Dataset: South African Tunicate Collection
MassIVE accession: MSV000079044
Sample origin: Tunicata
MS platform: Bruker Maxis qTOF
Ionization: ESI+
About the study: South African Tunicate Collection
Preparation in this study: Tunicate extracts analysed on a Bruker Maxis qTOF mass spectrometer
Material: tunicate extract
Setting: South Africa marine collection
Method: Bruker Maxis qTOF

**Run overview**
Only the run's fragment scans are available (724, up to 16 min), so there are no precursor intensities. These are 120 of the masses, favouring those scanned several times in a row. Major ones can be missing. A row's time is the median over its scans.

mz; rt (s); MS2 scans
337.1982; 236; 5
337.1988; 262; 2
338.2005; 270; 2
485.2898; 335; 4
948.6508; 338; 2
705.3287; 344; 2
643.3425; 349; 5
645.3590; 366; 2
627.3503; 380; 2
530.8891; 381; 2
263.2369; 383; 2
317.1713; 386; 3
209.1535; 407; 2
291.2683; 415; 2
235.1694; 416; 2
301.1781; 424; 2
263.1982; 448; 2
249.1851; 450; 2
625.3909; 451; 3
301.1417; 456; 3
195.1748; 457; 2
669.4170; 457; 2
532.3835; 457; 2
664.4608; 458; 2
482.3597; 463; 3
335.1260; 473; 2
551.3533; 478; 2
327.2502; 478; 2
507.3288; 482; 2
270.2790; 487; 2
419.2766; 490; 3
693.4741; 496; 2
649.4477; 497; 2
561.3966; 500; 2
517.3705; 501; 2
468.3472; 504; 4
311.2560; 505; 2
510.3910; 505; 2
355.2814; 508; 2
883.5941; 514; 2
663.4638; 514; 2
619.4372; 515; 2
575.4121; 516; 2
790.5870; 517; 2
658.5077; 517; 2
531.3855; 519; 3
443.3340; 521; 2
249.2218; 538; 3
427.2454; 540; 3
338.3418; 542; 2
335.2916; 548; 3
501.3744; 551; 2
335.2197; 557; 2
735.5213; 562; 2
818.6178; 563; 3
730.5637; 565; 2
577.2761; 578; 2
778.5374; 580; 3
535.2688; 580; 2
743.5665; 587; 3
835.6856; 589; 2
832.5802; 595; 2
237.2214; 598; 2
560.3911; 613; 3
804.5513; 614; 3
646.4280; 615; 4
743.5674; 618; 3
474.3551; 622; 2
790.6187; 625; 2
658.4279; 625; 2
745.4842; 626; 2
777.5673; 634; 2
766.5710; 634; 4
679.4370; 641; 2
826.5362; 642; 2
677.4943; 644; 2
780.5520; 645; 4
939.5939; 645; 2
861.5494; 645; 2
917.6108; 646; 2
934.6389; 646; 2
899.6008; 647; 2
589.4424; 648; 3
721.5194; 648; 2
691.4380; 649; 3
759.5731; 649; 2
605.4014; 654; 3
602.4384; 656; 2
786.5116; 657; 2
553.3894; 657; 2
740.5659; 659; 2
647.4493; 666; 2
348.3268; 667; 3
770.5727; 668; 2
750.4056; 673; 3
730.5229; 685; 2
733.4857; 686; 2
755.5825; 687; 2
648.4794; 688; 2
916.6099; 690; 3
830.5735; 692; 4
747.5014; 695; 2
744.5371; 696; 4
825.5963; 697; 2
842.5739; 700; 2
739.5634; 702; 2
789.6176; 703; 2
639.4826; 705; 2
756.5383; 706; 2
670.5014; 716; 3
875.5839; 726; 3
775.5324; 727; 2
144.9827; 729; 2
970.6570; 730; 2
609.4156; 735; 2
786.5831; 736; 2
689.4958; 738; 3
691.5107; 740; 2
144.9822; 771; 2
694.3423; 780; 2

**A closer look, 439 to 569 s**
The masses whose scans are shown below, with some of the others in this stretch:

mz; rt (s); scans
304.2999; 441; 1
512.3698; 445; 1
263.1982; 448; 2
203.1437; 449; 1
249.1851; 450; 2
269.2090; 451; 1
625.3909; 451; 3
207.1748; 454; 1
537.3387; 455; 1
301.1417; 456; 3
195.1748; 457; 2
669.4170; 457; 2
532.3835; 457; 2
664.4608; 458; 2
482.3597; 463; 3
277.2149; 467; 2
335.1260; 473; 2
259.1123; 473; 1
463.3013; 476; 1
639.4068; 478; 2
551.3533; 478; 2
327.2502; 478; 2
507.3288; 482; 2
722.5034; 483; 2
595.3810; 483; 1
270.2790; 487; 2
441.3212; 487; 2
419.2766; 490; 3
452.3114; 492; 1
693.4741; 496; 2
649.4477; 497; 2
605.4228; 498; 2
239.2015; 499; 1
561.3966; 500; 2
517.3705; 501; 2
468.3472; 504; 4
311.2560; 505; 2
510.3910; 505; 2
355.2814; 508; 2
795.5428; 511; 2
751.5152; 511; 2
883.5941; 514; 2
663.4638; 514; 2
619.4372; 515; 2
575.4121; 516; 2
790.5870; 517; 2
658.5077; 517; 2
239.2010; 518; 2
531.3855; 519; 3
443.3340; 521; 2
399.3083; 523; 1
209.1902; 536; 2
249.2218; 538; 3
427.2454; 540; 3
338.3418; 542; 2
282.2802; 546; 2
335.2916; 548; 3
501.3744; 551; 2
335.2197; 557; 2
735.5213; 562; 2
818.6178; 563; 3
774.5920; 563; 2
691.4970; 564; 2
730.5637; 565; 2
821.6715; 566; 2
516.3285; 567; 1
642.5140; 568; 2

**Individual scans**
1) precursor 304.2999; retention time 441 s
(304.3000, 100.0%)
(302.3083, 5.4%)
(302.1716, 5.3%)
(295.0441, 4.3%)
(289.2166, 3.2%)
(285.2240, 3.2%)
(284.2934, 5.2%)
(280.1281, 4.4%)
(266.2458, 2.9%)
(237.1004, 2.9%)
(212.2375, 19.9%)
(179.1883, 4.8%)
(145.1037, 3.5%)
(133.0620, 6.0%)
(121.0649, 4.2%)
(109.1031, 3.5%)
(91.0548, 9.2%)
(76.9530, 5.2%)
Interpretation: Ion formula C21H38N+; adduct and structure open.

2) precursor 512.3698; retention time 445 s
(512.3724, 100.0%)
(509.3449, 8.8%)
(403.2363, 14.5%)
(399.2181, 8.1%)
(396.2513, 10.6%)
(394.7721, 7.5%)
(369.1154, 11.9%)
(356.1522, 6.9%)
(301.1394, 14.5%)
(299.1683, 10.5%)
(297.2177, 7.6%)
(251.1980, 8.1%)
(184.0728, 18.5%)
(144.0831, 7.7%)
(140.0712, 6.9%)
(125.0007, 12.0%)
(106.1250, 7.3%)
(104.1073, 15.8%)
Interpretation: Tentative composition C25H55NO7P+.

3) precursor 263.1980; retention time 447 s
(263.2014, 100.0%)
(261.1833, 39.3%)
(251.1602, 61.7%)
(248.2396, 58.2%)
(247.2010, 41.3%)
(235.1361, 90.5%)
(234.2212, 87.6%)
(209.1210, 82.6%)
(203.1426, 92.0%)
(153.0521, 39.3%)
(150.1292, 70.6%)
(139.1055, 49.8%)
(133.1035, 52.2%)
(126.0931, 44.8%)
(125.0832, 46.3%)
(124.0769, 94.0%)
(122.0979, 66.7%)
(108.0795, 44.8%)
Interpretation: Unassigned.

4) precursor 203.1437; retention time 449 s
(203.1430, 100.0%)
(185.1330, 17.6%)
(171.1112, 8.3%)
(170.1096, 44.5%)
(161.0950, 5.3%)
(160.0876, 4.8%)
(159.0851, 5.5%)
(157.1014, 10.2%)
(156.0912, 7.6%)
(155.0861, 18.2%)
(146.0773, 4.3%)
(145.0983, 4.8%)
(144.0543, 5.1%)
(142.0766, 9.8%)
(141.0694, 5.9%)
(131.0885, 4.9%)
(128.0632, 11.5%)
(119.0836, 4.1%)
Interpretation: Losses from the precursor: H2O to 185.1330, C2H6O to 157.1014. Ranked ion formulas (unconfirmed): C14H19O+, score 0.94. Under C14H19O+: assigned ions: 185.1330 C14H17+, 157.1014 C12H13+, 155.0861 C12H11+, 141.0694 C11H9+.

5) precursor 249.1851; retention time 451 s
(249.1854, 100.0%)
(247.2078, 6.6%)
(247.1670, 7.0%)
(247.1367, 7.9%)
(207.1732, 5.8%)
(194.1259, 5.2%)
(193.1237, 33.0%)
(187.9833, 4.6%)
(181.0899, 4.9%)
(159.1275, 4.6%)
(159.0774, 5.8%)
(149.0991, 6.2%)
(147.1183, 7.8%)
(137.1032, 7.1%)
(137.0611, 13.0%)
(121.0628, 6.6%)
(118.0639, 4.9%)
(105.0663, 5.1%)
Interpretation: Likely formula C16H24O2 ([M+H]+, ion C16H25O2+).

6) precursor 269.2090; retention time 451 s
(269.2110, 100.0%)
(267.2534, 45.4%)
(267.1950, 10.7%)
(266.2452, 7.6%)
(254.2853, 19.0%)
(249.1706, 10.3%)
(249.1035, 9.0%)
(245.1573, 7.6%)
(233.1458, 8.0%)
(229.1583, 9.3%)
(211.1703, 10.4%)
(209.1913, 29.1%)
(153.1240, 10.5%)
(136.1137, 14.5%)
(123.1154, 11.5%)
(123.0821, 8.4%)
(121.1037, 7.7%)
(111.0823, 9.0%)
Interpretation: Tentative composition C16H29O3+. This spectrum alone may not be enough to confirm it.

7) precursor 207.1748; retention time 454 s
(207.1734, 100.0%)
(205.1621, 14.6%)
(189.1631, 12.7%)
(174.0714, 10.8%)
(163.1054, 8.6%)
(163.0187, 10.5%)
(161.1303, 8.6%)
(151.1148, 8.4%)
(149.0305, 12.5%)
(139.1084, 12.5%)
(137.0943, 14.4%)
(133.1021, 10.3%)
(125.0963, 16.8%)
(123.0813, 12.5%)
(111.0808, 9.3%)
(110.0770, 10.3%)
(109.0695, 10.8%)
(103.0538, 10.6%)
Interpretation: Likely formula C14H22O ([M+H]+, ion C14H23O+).

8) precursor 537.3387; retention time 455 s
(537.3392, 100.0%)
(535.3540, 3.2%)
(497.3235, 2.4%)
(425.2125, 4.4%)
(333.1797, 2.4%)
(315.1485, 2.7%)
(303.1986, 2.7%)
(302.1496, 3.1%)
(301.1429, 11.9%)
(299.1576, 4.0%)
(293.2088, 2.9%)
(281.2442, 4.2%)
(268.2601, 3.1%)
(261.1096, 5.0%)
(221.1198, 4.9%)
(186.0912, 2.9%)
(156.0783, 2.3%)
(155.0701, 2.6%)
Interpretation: Tentative composition C28H50NaO8+. Another ion of the same compound would help confirm this.

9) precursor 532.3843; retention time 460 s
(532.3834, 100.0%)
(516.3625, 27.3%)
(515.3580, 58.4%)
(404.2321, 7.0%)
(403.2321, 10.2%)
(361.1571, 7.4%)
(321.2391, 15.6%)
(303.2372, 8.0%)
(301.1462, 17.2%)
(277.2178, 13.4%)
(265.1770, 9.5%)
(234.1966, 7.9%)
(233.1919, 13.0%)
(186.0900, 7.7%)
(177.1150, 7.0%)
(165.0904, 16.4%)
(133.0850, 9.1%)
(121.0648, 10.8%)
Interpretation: [M+NH4]+ of C28H50O8, probably CC(C)(C)CC(C)(C)c1ccc(OCCOCCOCCOCCOCCOCCOCCO)cc1. Likely class: Benzene and substituted derivatives. A better scan would help confirm this.
Annotated peaks:
- 121.0648: C8H9O+
- 165.0904: C10H13O2+
- 233.1919: C16H25O+ (piece *CCOc1ccc(C(C)(C)CC(C)(C)C)cc1)
- 277.2178: C18H29O2+ (piece *CCOCCOc1ccc(C(C)(C)CC(C)(C)C)cc1)
- 403.2321: C20H35O8+ (piece *c1ccc(OCCOCCOCCOCCOCCOCCOCCO)cc1)
- 515.3580: C28H51O8+ loss of NH3
- 532.3834: C28H54NO8+ (precursor)
Candidates for C28H50O8 [M+NH4]+, with the chance of each:
- CC(C)(C)CC(C)(C)c1ccc(OCCOCCOCCOCCOCCOCCOCCO)cc1 (72%)
- CCCCCC(C)(C)c1ccc(OCCOCCOCCOCCOCCOCCOCCO)cc1 (3%)
- something else (25%)

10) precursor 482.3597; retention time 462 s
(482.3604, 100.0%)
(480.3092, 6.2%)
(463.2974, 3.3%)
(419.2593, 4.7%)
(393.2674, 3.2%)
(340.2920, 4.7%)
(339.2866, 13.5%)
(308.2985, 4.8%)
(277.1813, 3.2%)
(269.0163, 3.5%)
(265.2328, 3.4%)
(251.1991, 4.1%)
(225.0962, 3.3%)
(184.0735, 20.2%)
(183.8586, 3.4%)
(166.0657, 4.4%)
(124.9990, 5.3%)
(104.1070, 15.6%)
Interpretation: Ion formula C24H53NO6P+; adduct and structure open. A better scan would help confirm this.

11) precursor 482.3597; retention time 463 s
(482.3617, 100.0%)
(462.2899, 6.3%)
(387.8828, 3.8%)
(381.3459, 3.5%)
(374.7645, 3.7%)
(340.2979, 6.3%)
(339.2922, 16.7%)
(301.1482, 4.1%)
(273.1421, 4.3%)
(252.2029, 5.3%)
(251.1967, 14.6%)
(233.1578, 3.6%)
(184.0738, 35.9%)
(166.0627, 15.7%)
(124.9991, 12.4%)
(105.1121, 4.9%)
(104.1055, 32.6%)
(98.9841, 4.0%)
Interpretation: Likely the lipid LPC O-16:0 (C24H52NO6P, [M+H]+). A better scan would help confirm this.
Annotated peaks:
- 98.9841: H4O4P+
- 124.9991: C2H6O4P+
- 166.0627: C5H13NO3P+
- 184.0738: C5H15NO4P+
- 339.2922: C21H39O3+
- 482.3617: C24H53NO6P+ (precursor)

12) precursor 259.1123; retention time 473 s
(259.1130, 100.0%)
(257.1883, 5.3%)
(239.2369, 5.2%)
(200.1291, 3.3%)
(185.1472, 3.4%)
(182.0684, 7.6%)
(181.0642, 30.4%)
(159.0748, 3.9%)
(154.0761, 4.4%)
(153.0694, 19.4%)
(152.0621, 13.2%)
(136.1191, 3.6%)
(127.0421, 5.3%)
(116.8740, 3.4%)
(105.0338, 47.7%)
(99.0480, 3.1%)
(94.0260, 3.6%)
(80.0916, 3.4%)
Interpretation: Likely formula C19H14O ([M+H]+, ion C19H15O+). Likely class: Benzene and substituted derivatives.
Annotated peaks:
- 105.0338: C7H5O+
- 153.0694: C12H9+
- 181.0642: C13H9O+ loss of C6H6
- 259.1130: C19H15O+ (precursor)
Candidates for C19H14O [M+H]+, with the chance of each:
- O=C(c1ccccc1)c1ccc(-c2ccccc2)cc1 (42%)
- O=C(c1ccccc1)c1ccc2c3c(cccc13)CC2 (3%)
- something else (55%)

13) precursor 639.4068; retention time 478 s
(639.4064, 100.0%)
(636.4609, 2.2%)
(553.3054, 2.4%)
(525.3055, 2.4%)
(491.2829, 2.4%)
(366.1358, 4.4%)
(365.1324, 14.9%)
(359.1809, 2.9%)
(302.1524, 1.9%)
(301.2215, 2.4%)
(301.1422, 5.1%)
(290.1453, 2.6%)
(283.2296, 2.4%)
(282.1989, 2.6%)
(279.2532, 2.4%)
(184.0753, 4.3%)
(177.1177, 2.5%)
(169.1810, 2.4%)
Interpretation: Tentative composition C33H60NaO10+. Another ion of the same compound would help confirm this.

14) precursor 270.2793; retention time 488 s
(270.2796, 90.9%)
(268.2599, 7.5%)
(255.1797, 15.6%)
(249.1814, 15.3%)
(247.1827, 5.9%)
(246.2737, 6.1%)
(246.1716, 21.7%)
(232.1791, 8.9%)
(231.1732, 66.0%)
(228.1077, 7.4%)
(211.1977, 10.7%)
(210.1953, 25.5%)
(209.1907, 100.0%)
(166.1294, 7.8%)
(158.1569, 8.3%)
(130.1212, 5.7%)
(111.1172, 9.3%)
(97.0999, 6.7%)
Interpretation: Tentative composition C17H36NO+. Much of the strong signal is not assigned to this ion.

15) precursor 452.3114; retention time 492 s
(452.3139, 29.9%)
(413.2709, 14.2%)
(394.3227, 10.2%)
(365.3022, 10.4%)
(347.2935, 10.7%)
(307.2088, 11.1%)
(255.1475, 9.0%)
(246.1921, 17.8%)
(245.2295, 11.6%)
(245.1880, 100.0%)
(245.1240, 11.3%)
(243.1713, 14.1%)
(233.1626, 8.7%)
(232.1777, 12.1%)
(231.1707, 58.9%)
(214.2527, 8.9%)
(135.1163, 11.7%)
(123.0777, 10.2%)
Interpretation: Ranked ion formulas (unconfirmed): C24H42N3O5+, score 0.14.

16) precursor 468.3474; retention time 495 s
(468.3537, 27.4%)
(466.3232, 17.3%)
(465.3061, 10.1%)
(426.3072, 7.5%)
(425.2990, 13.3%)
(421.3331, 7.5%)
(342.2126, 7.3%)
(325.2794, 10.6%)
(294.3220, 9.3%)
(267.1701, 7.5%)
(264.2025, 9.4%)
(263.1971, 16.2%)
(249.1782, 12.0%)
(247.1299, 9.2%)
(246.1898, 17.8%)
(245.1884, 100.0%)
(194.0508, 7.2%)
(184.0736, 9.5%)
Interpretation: Tentative composition C30H46NO3+.

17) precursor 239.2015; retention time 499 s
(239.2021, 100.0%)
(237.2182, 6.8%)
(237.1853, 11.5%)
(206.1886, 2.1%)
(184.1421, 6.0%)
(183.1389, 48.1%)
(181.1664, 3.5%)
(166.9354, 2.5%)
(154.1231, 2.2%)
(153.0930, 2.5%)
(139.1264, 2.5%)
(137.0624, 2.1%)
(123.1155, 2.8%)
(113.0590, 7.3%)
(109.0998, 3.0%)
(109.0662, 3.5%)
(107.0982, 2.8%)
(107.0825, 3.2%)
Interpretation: Tentative composition C15H27O2+.
Annotated peaks:
- 109.0662: C7H9O+
- 113.0590: C6H9O2+
- 183.1389: C11H19O2+ loss of C4H8
- 239.2021: C15H27O2+ (precursor)

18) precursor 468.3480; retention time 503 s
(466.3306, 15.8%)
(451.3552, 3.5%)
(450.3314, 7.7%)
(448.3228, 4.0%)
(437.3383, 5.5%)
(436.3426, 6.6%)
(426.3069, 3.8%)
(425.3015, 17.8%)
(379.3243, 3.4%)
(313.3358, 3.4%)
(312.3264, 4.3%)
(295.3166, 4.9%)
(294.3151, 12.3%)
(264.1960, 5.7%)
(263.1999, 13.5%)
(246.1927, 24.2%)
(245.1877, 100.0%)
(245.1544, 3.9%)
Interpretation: Tentative composition C30H46NO3+. A better scan would help confirm this.

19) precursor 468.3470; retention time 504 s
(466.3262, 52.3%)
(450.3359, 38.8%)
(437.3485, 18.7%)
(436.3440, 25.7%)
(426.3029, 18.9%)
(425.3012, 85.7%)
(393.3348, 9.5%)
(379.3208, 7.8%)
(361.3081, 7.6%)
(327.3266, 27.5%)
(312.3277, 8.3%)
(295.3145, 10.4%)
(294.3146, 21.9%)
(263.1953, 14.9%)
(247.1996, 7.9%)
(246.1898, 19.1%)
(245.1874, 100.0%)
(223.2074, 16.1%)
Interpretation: Tentative composition C30H46NO3+. A better scan would help confirm this.

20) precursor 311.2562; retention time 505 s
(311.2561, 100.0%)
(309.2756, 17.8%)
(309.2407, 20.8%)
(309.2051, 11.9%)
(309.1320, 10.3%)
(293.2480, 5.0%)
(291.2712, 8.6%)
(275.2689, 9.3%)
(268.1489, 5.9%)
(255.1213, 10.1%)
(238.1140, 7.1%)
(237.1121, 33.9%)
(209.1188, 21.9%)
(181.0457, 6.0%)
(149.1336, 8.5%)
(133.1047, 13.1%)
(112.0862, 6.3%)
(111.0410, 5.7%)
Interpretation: Losses from the precursor: H2O to 293.2480.

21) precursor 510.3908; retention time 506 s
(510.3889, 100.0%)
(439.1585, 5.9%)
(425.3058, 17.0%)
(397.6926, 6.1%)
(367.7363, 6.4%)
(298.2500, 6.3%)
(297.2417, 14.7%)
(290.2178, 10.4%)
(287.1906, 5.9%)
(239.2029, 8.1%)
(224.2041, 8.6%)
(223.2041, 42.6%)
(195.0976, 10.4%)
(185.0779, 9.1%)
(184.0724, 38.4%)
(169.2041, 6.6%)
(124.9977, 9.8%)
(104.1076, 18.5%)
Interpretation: Likely formula C26H56NO6P ([M+H]+, ion C26H57NO6P+).

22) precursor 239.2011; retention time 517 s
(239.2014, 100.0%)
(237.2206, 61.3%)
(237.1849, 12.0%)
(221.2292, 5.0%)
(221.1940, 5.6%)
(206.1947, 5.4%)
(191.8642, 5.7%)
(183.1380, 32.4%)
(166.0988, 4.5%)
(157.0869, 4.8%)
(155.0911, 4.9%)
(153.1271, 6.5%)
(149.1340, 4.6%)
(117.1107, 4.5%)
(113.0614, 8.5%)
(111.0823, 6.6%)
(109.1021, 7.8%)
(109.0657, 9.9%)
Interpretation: Ion formula C15H27O2+; adduct and structure open.

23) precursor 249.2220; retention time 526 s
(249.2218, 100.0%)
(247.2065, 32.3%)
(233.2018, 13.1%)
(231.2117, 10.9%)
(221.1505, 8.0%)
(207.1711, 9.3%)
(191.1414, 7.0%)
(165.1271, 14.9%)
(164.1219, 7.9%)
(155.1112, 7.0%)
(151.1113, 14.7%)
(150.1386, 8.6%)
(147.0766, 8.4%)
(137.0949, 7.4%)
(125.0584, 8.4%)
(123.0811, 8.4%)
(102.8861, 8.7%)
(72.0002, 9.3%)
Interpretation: Likely formula C17H28O ([M+H]+, ion C17H29O+).

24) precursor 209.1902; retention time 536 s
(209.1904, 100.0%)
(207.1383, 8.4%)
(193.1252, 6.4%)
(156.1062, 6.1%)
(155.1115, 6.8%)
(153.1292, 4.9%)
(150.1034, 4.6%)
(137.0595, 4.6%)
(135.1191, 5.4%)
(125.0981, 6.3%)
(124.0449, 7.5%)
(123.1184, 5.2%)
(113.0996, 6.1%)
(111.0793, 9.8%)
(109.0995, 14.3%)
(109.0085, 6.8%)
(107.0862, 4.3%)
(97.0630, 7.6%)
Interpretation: Tentative composition C14H25O+. A better scan would help confirm this.

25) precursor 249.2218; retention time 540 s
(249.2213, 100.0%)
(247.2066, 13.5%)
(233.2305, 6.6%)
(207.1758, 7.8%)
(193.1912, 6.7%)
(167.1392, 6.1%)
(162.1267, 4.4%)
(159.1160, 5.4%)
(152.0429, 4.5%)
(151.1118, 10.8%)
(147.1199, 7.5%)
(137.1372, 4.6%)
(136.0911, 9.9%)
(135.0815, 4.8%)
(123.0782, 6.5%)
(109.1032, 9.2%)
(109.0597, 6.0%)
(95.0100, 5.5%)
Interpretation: Tentative composition C17H29O+.

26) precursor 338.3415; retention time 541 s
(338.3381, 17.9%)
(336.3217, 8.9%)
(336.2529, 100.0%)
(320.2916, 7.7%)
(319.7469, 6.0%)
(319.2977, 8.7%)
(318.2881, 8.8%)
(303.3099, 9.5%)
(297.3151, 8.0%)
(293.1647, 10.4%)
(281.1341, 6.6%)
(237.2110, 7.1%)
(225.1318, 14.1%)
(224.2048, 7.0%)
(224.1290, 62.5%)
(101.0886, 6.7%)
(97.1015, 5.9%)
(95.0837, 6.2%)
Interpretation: Ion formula C22H44NO+; adduct and structure open. A better scan would help confirm this.

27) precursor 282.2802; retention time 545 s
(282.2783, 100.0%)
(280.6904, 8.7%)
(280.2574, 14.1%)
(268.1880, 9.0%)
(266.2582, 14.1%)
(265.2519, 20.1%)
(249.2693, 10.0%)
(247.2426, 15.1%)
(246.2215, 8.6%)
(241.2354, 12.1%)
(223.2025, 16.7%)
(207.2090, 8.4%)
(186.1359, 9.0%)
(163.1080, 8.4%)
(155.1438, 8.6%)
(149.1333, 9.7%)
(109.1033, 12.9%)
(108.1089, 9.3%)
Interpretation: Tentative composition C18H36NO+.

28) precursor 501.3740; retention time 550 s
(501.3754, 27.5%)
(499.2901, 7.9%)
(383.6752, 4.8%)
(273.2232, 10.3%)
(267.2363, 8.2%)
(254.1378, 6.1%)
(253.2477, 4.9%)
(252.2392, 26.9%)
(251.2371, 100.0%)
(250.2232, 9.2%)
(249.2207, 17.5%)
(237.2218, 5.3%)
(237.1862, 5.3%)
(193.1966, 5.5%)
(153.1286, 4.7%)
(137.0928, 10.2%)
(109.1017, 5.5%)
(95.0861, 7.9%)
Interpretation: Low-mass fragments fit 109.1017 C8H13+, 95.0861 C7H11+.

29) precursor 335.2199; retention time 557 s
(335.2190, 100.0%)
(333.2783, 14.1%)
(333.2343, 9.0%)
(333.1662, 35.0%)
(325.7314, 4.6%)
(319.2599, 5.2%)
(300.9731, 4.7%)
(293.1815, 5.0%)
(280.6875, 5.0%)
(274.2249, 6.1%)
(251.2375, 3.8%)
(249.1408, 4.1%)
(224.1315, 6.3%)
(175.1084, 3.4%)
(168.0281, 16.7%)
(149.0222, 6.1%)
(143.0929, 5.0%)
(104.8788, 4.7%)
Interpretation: Tentative composition C18H32NaO4+. Another ion of the same compound would help confirm this.

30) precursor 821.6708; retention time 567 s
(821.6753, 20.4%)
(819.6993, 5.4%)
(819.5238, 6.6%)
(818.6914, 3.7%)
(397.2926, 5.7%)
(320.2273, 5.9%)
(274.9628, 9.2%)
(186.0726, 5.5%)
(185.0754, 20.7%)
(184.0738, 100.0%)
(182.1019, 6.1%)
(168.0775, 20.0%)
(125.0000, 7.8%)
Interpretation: Tentative composition C45H94N2O8P+.
Annotated peaks:
- 125.0000: C2H6O4P+
- 168.0775: C5H15NO3P+
- 182.1019: C6H16NO5+
- 184.0738: C5H15NO4P+
- 821.6753: C45H94N2O8P+ (precursor)

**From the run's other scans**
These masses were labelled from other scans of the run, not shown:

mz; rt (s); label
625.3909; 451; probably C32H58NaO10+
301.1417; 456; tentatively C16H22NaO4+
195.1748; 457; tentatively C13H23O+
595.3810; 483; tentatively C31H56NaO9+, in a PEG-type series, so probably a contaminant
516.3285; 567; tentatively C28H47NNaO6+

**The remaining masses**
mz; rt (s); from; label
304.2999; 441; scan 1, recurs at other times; probably C21H38N+ (perhaps background, or a peak's tail)
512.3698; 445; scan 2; tentatively C25H55NO7P+
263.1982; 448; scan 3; unlabelled
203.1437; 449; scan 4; unlabelled
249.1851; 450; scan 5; probably C16H24O2 [M+H]+
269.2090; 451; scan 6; tentatively C16H29O3+
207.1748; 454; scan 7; probably C14H22O [M+H]+
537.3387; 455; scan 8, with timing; probably [M+Na]+ of the molecule that gives 532.3835 (C28H50O8), usually a lab contaminant
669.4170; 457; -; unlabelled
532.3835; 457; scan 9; likely CC(C)(C)CC(C)(C)c1ccc(OCCOCCOCCOCCOCCOCCOCCO)cc1, C28H50O8 [M+NH4]+, usually a lab contaminant
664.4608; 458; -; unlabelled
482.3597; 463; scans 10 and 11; likely LPC O-16:0, C24H52NO6P [M+H]+
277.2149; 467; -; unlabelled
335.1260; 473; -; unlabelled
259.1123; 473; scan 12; probably C19H14O [M+H]+
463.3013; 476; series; probably a PEG-type polymer or detergent, one of a series with steps of C2H4O
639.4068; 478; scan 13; tentatively C33H60NaO10+, in a PEG-type series, so probably a contaminant
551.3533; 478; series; probably a PEG-type polymer or detergent, one of a series with steps of C2H4O
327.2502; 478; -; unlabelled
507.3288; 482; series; probably a PEG-type polymer or detergent, one of a series with steps of C2H4O
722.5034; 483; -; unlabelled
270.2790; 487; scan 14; tentatively C17H36NO+ (the spectrum may be mixed)
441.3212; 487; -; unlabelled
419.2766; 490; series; probably a PEG-type polymer or detergent, one of a series with steps of C2H4O
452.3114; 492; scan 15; unlabelled
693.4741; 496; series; probably a PEG-type polymer or detergent, one of a series with steps of C2H4O
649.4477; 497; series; probably a PEG-type polymer or detergent, one of a series with steps of C2H4O
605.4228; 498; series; probably a PEG-type polymer or detergent, one of a series with steps of C2H4O
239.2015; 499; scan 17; tentatively C15H27O2+
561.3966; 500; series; probably a PEG-type polymer or detergent, one of a series with steps of C2H4O
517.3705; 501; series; probably a PEG-type polymer or detergent, one of a series with steps of C2H4O
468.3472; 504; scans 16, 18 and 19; tentatively C30H46NO3+
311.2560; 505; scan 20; unlabelled
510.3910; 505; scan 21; probably C26H56NO6P [M+H]+
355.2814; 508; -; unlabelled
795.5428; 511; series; probably a PEG-type polymer or detergent, one of a series with steps of C2H4O
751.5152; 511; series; probably a PEG-type polymer or detergent, one of a series with steps of C2H4O
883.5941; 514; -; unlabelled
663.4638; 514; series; probably a PEG-type polymer or detergent, one of a series with steps of C2H4O
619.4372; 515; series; probably a PEG-type polymer or detergent, one of a series with steps of C2H4O
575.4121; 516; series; probably a PEG-type polymer or detergent, one of a series with steps of C2H4O
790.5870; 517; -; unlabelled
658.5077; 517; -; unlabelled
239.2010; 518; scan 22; probably C15H27O2+
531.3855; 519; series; probably a PEG-type polymer or detergent, one of a series with steps of C2H4O
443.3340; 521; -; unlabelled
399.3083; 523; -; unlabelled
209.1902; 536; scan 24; tentatively C14H25O+
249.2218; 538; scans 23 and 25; probably C17H28O [M+H]+
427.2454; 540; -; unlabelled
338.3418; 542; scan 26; probably C22H44NO+
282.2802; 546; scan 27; tentatively C18H36NO+
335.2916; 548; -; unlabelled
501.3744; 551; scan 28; unlabelled
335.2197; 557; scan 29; tentatively C18H32NaO4+
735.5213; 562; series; probably a PEG-type polymer or detergent, one of a series with steps of C2H4O
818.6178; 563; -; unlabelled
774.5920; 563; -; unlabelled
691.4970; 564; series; probably a PEG-type polymer or detergent, one of a series with steps of C2H4O
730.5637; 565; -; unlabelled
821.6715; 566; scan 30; tentatively C45H94N2O8P+
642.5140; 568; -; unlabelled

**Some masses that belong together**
- At 457 s, 2 masses probably come from one molecule, likely CC(C)(C)CC(C)(C)c1ccc(OCCOCCOCCOCCOCCOCCOCCO)cc1 (C28H50O8), usually a lab contaminant: 532.3835 [M+NH4]+ and 537.3387 [M+Na]+.